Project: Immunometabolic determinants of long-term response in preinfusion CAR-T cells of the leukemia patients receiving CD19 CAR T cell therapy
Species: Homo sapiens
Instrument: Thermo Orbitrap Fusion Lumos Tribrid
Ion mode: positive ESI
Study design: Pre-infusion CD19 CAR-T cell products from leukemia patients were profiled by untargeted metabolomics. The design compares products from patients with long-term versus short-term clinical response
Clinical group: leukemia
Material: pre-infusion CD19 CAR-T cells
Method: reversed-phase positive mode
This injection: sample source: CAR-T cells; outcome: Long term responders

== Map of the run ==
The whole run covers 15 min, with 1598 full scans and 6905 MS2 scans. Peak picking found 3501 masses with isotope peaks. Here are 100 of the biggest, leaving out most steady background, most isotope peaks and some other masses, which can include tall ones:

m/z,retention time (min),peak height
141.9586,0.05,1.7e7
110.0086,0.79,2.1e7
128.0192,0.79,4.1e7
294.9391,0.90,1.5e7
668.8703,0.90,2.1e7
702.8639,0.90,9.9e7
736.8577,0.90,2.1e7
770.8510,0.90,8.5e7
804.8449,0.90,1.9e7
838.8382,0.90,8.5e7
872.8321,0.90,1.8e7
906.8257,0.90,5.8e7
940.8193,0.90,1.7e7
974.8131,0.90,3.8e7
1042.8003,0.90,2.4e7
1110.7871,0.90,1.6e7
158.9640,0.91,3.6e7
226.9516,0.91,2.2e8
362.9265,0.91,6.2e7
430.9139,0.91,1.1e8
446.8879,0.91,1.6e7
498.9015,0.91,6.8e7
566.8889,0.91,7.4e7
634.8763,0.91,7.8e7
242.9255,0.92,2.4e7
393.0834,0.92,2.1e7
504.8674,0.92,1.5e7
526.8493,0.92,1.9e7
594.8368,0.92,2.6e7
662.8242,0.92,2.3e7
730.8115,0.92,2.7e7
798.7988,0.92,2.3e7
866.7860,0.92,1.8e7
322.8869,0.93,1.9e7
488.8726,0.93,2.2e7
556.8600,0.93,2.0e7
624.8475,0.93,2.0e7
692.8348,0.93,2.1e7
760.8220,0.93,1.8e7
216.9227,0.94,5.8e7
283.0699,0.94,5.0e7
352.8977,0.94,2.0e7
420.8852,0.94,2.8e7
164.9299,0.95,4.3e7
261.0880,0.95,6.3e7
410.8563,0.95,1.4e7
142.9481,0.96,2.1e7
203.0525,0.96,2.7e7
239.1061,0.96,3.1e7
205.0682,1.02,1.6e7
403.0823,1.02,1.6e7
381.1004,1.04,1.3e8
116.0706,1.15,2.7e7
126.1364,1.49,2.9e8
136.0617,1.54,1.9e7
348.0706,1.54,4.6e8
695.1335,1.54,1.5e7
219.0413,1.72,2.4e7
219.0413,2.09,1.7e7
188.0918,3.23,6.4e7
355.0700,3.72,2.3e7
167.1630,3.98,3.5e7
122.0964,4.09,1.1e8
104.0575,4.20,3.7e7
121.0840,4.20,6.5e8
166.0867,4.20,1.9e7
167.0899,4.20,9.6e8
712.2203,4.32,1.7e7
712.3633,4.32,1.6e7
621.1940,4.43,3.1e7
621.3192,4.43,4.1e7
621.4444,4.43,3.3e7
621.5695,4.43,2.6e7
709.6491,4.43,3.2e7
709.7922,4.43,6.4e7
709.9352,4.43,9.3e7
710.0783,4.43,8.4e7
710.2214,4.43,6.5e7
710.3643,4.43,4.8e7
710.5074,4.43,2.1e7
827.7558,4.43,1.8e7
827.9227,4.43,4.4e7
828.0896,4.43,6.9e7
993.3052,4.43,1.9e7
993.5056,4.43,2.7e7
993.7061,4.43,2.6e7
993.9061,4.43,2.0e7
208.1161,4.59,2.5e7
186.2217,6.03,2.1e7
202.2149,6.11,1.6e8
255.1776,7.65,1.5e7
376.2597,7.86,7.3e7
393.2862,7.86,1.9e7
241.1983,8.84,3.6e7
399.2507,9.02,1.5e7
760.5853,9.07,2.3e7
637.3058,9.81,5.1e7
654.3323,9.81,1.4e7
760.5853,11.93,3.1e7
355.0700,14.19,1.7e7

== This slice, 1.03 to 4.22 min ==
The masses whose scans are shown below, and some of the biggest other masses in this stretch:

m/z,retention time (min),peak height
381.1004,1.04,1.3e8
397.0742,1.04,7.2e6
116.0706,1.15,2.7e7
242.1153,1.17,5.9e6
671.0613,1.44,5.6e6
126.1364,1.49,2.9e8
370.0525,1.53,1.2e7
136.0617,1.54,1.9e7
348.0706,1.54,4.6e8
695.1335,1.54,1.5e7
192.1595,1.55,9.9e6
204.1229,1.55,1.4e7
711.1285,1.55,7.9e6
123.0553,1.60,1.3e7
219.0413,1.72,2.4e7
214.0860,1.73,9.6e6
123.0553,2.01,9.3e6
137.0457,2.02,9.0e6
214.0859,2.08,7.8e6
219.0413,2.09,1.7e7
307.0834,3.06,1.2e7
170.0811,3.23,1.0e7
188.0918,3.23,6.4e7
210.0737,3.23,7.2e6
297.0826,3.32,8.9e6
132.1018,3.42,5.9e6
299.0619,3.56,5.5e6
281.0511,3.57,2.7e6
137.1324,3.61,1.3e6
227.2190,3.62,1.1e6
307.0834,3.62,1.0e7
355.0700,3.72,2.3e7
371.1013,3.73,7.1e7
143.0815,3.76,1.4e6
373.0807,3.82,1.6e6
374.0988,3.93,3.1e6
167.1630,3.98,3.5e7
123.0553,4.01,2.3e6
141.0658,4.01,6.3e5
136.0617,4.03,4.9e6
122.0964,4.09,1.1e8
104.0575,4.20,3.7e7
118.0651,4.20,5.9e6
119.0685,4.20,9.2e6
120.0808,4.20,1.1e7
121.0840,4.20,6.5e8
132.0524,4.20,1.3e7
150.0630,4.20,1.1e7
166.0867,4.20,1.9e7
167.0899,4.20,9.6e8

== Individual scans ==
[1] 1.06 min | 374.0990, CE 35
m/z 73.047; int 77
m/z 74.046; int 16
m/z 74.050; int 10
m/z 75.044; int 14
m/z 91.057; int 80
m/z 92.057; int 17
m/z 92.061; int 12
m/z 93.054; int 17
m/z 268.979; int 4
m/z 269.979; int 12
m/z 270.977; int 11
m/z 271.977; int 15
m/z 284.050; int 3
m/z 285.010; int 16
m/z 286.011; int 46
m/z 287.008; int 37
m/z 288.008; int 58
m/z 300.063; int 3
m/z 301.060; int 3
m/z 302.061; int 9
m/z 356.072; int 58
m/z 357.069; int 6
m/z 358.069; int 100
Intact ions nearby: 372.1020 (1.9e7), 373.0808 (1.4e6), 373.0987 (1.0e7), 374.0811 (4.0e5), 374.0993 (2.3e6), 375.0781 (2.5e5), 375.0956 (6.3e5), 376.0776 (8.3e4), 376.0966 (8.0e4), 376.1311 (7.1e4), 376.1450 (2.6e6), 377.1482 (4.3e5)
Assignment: By mass alone: 93.054 C3H9O3+, 75.044 C3H7O2+.

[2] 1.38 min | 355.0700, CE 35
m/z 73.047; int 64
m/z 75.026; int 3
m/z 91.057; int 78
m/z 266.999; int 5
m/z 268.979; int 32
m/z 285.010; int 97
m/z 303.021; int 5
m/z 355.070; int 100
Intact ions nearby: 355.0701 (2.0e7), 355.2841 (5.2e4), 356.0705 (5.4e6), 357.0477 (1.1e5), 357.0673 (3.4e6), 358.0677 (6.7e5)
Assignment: Reads as siloxane background ion.

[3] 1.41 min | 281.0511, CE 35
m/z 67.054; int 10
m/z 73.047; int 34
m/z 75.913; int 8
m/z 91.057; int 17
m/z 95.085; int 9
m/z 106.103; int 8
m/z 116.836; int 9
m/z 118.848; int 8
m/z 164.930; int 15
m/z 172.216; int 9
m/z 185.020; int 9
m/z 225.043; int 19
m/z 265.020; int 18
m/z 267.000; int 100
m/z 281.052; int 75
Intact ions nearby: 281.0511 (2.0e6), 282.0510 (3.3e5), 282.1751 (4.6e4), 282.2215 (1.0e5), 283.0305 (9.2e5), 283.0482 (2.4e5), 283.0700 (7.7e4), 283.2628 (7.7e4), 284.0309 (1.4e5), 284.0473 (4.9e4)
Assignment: Reads as siloxane background ion.

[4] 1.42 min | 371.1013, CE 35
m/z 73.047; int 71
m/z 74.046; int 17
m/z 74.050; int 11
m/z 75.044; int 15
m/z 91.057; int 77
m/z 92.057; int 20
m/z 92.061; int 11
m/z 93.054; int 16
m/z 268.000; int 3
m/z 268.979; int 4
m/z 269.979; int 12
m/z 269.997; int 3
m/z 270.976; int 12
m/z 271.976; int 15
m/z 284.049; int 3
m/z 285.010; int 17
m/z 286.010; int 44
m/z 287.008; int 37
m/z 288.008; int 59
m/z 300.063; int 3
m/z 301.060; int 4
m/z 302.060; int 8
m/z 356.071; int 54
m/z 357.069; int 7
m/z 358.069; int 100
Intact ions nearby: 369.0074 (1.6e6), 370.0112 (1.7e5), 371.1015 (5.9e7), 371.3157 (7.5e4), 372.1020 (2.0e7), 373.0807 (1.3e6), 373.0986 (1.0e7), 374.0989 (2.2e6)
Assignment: Reads as metal adduct ion.

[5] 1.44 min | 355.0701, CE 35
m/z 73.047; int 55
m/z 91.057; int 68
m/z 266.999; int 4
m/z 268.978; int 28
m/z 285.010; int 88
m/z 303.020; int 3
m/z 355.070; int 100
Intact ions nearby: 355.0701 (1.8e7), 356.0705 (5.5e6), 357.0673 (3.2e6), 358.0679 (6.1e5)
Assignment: Reads as siloxane background ion.

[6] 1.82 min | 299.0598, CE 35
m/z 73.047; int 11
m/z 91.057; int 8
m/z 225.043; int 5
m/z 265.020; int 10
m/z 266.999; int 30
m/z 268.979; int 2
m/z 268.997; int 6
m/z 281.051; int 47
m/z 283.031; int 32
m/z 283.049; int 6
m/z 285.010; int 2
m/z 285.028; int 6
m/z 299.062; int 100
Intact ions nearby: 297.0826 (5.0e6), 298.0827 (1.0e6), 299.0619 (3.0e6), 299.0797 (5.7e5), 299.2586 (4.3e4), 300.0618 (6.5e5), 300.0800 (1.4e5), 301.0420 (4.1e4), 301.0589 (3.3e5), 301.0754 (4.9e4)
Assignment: Reads as metal adduct ion.

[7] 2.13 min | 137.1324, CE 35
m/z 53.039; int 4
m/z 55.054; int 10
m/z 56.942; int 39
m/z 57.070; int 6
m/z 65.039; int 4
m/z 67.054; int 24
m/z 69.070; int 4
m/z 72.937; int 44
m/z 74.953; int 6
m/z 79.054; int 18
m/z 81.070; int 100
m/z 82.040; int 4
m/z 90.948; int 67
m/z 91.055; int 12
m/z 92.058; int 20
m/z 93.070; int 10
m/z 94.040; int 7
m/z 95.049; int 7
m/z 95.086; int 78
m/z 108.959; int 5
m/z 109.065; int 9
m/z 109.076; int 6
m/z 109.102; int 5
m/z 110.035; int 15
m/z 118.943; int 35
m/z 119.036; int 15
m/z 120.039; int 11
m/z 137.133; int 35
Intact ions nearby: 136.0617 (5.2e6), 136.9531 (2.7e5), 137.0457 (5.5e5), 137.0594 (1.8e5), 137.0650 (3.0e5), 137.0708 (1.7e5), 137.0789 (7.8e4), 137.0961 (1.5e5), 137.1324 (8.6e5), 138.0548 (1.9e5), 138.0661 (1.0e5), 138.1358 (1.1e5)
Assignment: Composition C10H17+; not identified further. The spectrum may be mixed.

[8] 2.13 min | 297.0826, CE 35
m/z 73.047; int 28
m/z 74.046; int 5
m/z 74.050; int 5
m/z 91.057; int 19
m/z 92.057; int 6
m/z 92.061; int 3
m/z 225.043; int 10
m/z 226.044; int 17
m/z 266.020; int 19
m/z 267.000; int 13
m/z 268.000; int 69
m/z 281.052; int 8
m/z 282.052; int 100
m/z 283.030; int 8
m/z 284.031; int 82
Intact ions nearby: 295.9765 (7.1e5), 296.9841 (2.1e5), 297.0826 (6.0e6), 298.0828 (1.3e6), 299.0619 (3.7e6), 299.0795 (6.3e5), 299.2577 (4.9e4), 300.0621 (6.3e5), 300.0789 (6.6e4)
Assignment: Reads as metal adduct ion.

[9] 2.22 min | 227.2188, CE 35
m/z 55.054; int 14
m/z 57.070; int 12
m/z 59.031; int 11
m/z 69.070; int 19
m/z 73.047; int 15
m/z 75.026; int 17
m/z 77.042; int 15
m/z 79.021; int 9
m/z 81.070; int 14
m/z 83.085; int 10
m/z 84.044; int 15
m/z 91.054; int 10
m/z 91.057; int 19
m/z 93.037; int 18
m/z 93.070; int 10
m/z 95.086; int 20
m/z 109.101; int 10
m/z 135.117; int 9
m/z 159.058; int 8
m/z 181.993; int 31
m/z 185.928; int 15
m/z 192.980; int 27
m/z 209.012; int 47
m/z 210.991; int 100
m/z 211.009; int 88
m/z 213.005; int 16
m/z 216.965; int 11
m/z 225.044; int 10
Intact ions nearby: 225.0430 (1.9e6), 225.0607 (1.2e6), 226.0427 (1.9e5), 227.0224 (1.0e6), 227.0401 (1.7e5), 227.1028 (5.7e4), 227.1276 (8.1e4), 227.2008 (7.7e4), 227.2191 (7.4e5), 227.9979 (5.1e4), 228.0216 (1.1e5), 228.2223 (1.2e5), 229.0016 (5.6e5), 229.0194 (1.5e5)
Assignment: Unassigned. The spectrum may be mixed.

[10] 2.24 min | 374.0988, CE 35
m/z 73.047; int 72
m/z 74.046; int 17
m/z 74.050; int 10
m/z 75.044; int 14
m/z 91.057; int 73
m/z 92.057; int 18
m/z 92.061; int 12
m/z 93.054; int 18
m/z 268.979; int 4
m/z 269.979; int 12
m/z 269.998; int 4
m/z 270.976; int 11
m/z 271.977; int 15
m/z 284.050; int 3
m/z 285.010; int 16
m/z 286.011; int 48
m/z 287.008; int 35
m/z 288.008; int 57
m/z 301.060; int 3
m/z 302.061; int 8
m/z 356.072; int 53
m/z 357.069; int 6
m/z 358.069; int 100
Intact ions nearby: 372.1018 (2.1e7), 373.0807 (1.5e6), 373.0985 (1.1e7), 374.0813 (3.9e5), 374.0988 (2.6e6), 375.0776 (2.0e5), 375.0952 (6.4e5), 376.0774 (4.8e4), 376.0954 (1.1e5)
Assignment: By mass alone: 93.054 C3H9O3+, 75.044 C3H7O2+.

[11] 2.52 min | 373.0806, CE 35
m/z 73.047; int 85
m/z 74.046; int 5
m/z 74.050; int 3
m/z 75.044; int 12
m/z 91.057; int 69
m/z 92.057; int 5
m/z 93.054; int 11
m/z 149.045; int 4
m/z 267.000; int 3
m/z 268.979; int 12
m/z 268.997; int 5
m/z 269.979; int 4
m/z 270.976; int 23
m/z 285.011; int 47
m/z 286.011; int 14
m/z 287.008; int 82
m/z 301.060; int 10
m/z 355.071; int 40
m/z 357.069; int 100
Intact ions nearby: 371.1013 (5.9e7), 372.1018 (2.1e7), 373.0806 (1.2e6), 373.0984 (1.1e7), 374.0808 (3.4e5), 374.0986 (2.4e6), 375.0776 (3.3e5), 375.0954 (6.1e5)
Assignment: Reads as siloxane background ion. The spectrum may be mixed.

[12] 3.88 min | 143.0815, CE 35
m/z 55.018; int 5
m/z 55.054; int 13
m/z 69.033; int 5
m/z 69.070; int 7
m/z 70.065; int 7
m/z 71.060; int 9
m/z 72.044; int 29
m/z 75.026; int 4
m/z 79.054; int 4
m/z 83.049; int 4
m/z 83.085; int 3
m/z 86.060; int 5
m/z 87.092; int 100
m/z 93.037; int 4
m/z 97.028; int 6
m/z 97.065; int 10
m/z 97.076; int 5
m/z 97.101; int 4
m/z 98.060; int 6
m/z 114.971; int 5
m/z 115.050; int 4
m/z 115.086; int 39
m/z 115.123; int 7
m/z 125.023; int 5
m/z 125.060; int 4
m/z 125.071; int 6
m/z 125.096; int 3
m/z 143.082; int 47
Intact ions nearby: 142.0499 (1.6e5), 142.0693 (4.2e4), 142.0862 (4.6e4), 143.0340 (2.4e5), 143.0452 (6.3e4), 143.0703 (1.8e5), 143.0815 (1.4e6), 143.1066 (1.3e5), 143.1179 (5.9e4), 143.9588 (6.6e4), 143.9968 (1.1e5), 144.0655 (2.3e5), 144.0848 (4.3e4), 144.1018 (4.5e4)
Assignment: Composition C6H11N2O2+; not identified further.
Candidates for C6H10N2O2 [M+H]+, with the chance of each: piperazine-1,4-dicarbaldehyde, O=CN1CCN(C=O)CC1, p=0.30; Cyclo(-Ala-Ala), CC1NC(=O)C(C)NC1=O, p=0.06; 3-methyl-2-oxopiperazine-1-carbaldehyde, CC1NCCN(C=O)C1=O, p=0.04; 2-oxo-2-piperazin-1-ylacetaldehyde, O=CC(=O)N1CCNCC1, p=0.03; 1-ethylpiperazine-2,3-dione, CCN1CCNC(=O)C1=O, p=0.03; something else, p=0.54
Fragment ions: m/z 143.082 C6H11N2O2+ (precursor); m/z 125.071 C6H9N2O+ loss of H2O; m/z 115.086 C5H11N2O+ loss of CO; m/z 98.060 C5H8NO+ loss of CH3NO; m/z 97.076 C5H9N2+ loss of CH2O2; m/z 97.028 C5H5O2+ loss of CH6N2; m/z 87.092 C4H11N2+ loss of C2O2; m/z 86.060 C4H8NO+ loss of C2H3NO; m/z 72.044 C3H6NO+ loss of C3H5NO; m/z 71.060 C3H7N2+ loss of C3H4O2; m/z 70.065 C4H8N+ loss of C2H3NO2; m/z 69.070 C5H9+ loss of CH2N2O2; m/z 69.033 C4H5O+ loss of C2H6N2O; m/z 55.054 C4H7+ loss of C2H4N2O2; m/z 55.018 C3H3O+ loss of C3H8N2O

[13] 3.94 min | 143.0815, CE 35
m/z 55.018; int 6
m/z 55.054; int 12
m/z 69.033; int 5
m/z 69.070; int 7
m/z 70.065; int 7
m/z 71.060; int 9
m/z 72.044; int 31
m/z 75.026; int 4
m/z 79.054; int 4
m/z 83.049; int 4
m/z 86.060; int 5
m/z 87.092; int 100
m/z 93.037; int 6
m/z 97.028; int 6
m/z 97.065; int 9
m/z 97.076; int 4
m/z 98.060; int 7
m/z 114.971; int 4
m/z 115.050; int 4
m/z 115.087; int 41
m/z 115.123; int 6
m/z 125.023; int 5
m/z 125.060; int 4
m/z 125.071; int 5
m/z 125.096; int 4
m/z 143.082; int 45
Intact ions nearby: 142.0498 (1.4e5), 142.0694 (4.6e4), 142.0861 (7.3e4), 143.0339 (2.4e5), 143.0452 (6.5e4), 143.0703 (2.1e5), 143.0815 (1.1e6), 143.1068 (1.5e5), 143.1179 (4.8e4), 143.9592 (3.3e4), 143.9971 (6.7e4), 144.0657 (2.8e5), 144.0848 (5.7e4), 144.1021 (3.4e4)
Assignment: Composition C6H11N2O2+; not identified further.
Fragment ions: m/z 143.082 C6H11N2O2+ (precursor); m/z 125.071 C6H9N2O+ loss of H2O; m/z 115.087 C5H11N2O+ loss of CO; m/z 115.050 C4H7N2O2+ loss of C2H4; m/z 98.060 C5H8NO+ loss of CH3NO; m/z 97.028 C5H5O2+ loss of CH6N2; m/z 87.092 C4H11N2+ loss of C2O2; m/z 86.060 C4H8NO+ loss of C2H3NO; m/z 83.049 C5H7O+ loss of CH4N2O; m/z 72.044 C3H6NO+ loss of C3H5NO; m/z 71.060 C3H7N2+ loss of C3H4O2; m/z 70.065 C4H8N+ loss of C2H3NO2; m/z 69.070 C5H9+ loss of CH2N2O2; m/z 69.033 C4H5O+ loss of C2H6N2O; m/z 55.054 C4H7+ loss of C2H4N2O2; m/z 55.018 C3H3O+ loss of C3H8N2O

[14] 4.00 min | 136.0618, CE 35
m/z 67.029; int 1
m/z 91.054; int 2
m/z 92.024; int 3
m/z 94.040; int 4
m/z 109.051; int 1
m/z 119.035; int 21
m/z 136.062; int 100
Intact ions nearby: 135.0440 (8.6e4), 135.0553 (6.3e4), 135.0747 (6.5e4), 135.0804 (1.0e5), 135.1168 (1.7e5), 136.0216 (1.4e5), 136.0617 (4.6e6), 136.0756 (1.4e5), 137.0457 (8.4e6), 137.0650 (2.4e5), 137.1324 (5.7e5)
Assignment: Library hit: Adenine; C5H5N5; [M+H]+; Nc1ncnc2[nH]cnc12.
Fragment ions: m/z 136.062 C5H6N5+ (precursor); m/z 119.035 C5H3N4+ loss of NH3; m/z 109.051 C4H5N4+ loss of HCN; m/z 94.040 C4H4N3+ loss of CH2N2; m/z 92.024 C4H2N3+ loss of CH4N2; m/z 67.029 C3H3N2+ loss of C2H3N3

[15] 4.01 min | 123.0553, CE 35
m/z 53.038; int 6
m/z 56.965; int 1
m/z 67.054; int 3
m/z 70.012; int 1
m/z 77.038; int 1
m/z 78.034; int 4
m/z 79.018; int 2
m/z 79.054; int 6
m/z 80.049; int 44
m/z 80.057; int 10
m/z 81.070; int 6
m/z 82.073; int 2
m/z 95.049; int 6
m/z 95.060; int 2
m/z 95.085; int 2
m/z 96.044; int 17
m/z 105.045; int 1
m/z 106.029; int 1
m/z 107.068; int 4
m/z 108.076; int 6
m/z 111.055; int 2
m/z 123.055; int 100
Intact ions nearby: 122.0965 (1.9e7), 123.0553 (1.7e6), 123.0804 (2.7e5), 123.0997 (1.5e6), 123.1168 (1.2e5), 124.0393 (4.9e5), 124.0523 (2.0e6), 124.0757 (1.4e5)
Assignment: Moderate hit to Nicotinamide, NC(=O)c1cccnc1; C6H6N2O as [M+H]+. The formula is firmer than the structure. Could also be Isonicotinamide (NC(=O)c1ccncc1).
Fragment ions: m/z 123.055 C6H7N2O+ (precursor); m/z 106.029 C6H4NO+ loss of NH3; m/z 105.045 C6H5N2+ loss of H2O; m/z 96.044 C5H6NO+ loss of HCN; m/z 80.049 C5H6N+ loss of HNCO; m/z 78.034 C5H4N+ loss of CH3NO; m/z 53.038 C4H5+ loss of C2H2N2O

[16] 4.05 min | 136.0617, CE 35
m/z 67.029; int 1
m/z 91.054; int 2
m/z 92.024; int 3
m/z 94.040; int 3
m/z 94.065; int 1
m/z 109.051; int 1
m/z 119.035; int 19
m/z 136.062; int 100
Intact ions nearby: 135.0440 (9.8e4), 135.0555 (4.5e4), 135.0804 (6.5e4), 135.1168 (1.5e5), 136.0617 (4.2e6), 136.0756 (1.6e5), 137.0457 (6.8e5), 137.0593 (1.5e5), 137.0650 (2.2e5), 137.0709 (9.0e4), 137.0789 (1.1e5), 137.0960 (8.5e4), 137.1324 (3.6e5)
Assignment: Level 2: Adenine | C5H5N5 | [M+H]+ | Nc1ncnc2[nH]cnc12.
Fragment ions: m/z 136.062 C5H6N5+ (precursor); m/z 119.035 C5H3N4+ loss of NH3; m/z 109.051 C4H5N4+ loss of HCN; m/z 94.040 C4H4N3+ loss of CH2N2; m/z 92.024 C4H2N3+ loss of CH4N2; m/z 67.029 C3H3N2+ loss of C2H3N3

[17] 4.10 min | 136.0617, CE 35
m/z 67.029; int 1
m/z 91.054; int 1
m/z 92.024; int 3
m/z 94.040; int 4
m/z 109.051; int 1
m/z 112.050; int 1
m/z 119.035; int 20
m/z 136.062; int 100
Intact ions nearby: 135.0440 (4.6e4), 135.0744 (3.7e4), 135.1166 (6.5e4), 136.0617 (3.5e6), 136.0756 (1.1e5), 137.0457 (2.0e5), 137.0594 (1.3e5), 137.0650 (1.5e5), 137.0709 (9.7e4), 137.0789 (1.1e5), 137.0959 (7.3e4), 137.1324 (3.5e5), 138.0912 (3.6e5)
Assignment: Neutral formula C5H5N5 ([M+H]+); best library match Adenine, SMILES c1nc(N)c2nc[nH]c2n1.
Fragment ions: m/z 136.062 C5H6N5+ (precursor); m/z 119.035 C5H3N4+ loss of NH3; m/z 109.051 C4H5N4+ loss of HCN; m/z 94.040 C4H4N3+ loss of CH2N2; m/z 92.024 C4H2N3+ loss of CH4N2; m/z 67.029 C3H3N2+ loss of C2H3N3

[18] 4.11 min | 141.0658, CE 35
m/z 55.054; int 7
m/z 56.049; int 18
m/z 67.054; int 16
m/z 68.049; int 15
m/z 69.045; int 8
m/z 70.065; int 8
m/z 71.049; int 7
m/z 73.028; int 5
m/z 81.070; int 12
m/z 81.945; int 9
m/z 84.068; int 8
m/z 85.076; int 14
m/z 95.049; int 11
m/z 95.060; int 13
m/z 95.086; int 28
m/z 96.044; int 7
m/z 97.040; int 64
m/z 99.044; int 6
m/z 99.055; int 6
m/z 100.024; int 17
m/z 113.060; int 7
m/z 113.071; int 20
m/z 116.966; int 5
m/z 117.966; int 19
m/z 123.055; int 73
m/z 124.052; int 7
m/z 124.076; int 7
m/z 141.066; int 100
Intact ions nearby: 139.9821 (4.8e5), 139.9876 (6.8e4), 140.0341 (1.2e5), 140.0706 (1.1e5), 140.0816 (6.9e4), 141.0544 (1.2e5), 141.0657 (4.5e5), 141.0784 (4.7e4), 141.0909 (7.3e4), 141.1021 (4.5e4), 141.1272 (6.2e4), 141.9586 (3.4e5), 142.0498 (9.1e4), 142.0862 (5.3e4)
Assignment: Composition C6H9N2O2+; not identified further.
Fragment ions: m/z 141.066 C6H9N2O2+ (precursor); m/z 123.055 C6H7N2O+ loss of H2O; m/z 113.071 C5H9N2O+ loss of CO; m/z 99.055 C4H7N2O+ loss of C2H2O; m/z 97.040 C4H5N2O+ loss of C2H4O; m/z 96.044 C5H6NO+ loss of CH3NO; m/z 95.060 C5H7N2+ loss of CH2O2; m/z 85.076 C4H9N2+ loss of C2O2; m/z 73.028 C3H5O2+ loss of C3H4N2; m/z 71.049 C4H7O+ loss of C2H2N2O; m/z 70.065 C4H8N+ loss of C2HNO2; m/z 69.045 C3H5N2+ loss of C3H4O2; m/z 68.049 C4H6N+ loss of C2H3NO2; m/z 67.054 C5H7+ loss of CH2N2O2; m/z 56.049 C3H6N+ loss of C3H3NO2; m/z 55.054 C4H7+ loss of C2H2N2O2

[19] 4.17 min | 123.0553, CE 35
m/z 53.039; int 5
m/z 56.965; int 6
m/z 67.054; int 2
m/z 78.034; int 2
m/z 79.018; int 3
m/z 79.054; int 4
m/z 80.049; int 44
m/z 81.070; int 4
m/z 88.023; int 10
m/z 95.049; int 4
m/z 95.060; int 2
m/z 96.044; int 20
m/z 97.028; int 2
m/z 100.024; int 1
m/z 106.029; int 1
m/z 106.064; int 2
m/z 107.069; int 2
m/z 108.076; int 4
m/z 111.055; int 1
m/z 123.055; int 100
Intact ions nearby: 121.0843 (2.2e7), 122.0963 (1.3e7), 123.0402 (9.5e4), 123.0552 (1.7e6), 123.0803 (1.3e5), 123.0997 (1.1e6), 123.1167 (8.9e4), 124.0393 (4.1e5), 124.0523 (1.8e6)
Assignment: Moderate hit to Nicotinamide, c1ncccc1C(N)=O; C6H6N2O as [M+H]+. The formula is firmer than the structure. Alternative with the same formula: Isonicotinamide (NC(=O)c1ccncc1).
Fragment ions: m/z 123.055 C6H7N2O+ (precursor); m/z 106.029 C6H4NO+ loss of NH3; m/z 96.044 C5H6NO+ loss of HCN; m/z 80.049 C5H6N+ loss of HNCO; m/z 78.034 C5H4N+ loss of CH3NO; m/z 53.039 C4H5+ loss of C2H2N2O

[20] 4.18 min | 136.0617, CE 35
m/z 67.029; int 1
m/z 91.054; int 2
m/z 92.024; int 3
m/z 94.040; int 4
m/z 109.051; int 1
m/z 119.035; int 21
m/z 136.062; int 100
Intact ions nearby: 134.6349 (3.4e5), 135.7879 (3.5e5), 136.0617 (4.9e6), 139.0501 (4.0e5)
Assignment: C5H5N5, seen as [M+H]+. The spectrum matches Adenine, Nc1ncnc2[nH]cnc12 (MSI level 2).
Fragment ions: m/z 136.062 C5H6N5+ (precursor); m/z 119.035 C5H3N4+ loss of NH3; m/z 109.051 C4H5N4+ loss of HCN; m/z 94.040 C4H4N3+ loss of CH2N2; m/z 92.024 C4H2N3+ loss of CH4N2; m/z 67.029 C3H3N2+ loss of C2H3N3

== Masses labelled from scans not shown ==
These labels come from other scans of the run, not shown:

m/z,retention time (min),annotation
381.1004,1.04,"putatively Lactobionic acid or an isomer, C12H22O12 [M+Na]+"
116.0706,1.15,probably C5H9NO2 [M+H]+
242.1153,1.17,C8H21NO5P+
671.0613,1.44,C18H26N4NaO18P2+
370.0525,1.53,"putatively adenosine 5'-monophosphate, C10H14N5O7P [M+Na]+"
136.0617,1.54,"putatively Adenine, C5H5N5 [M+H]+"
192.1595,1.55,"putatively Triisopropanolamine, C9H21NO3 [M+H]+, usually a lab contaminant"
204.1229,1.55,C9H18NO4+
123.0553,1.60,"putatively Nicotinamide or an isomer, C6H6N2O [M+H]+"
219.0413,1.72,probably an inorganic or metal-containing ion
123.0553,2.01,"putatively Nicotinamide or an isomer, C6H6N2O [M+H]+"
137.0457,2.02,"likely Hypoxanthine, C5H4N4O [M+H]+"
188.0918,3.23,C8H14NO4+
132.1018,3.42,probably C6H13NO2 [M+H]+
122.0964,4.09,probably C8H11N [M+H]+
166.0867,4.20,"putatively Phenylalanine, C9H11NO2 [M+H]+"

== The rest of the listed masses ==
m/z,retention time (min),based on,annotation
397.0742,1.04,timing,probably [M+K]+ of the molecule that gives 381.1004 (putatively Lactobionic acid or an isomer)
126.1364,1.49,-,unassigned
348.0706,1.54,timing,probably [M+H]+ of the molecule that gives 370.0525 (putatively adenosine 5'-monophosphate)
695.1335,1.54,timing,probably [2M+H]+ of the molecule that gives 370.0525 (putatively adenosine 5'-monophosphate)
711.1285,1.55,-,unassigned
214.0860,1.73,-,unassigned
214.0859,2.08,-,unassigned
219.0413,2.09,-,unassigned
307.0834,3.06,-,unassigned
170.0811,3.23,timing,probably [M+H-H2O]+ of the molecule that gives 188.0918 (C8H13NO4)
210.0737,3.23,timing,probably [M+Na]+ of the molecule that gives 188.0918 (C8H13NO4)
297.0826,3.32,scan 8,probably a metal adduct ion
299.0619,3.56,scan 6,probably a metal adduct ion
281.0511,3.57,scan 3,probably a siloxane background ion
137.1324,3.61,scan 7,probably C10H17+ (the spectrum may be mixed)
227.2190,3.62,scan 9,unassigned
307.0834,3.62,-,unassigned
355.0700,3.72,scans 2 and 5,probably a siloxane background ion
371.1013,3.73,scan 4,probably a metal adduct ion
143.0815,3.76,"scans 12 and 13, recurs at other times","C6H11N2O2+ (perhaps background, or a peak's tail)"
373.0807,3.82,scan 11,probably a siloxane background ion
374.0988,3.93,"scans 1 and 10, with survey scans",probably an isotope peak of 371.1013
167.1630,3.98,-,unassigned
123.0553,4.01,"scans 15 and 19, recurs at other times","tentatively Nicotinamide or an isomer, C6H6N2O [M+H]+ (perhaps background, or a peak's tail)"
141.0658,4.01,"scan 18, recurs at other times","C6H9N2O2+ (perhaps background, or a peak's tail)"
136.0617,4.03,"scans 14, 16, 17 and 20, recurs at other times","putatively Adenine, C5H5N5 [M+H]+ (perhaps background, or a peak's tail)"
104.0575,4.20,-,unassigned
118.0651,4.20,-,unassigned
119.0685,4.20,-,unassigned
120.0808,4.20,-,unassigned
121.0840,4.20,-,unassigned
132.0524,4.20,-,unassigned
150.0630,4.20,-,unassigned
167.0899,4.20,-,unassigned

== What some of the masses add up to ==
- At 1.04 min, 2 masses probably come from one molecule, putatively Lactobionic acid or an isomer (C12H22O12): 381.1004 [M+Na]+ and 397.0742 [M+K]+.
- At 1.53 min, 3 masses probably come from one molecule, putatively adenosine 5'-monophosphate (C10H14N5O7P): 370.0525 [M+Na]+, 348.0706 [M+H]+ and 695.1335 [2M+H]+.
- At 3.23 min, 3 masses probably come from one molecule, C8H13NO4: 188.0918 [M+H]+, 210.0737 [M+Na]+ and 170.0811 [M+H-H2O]+.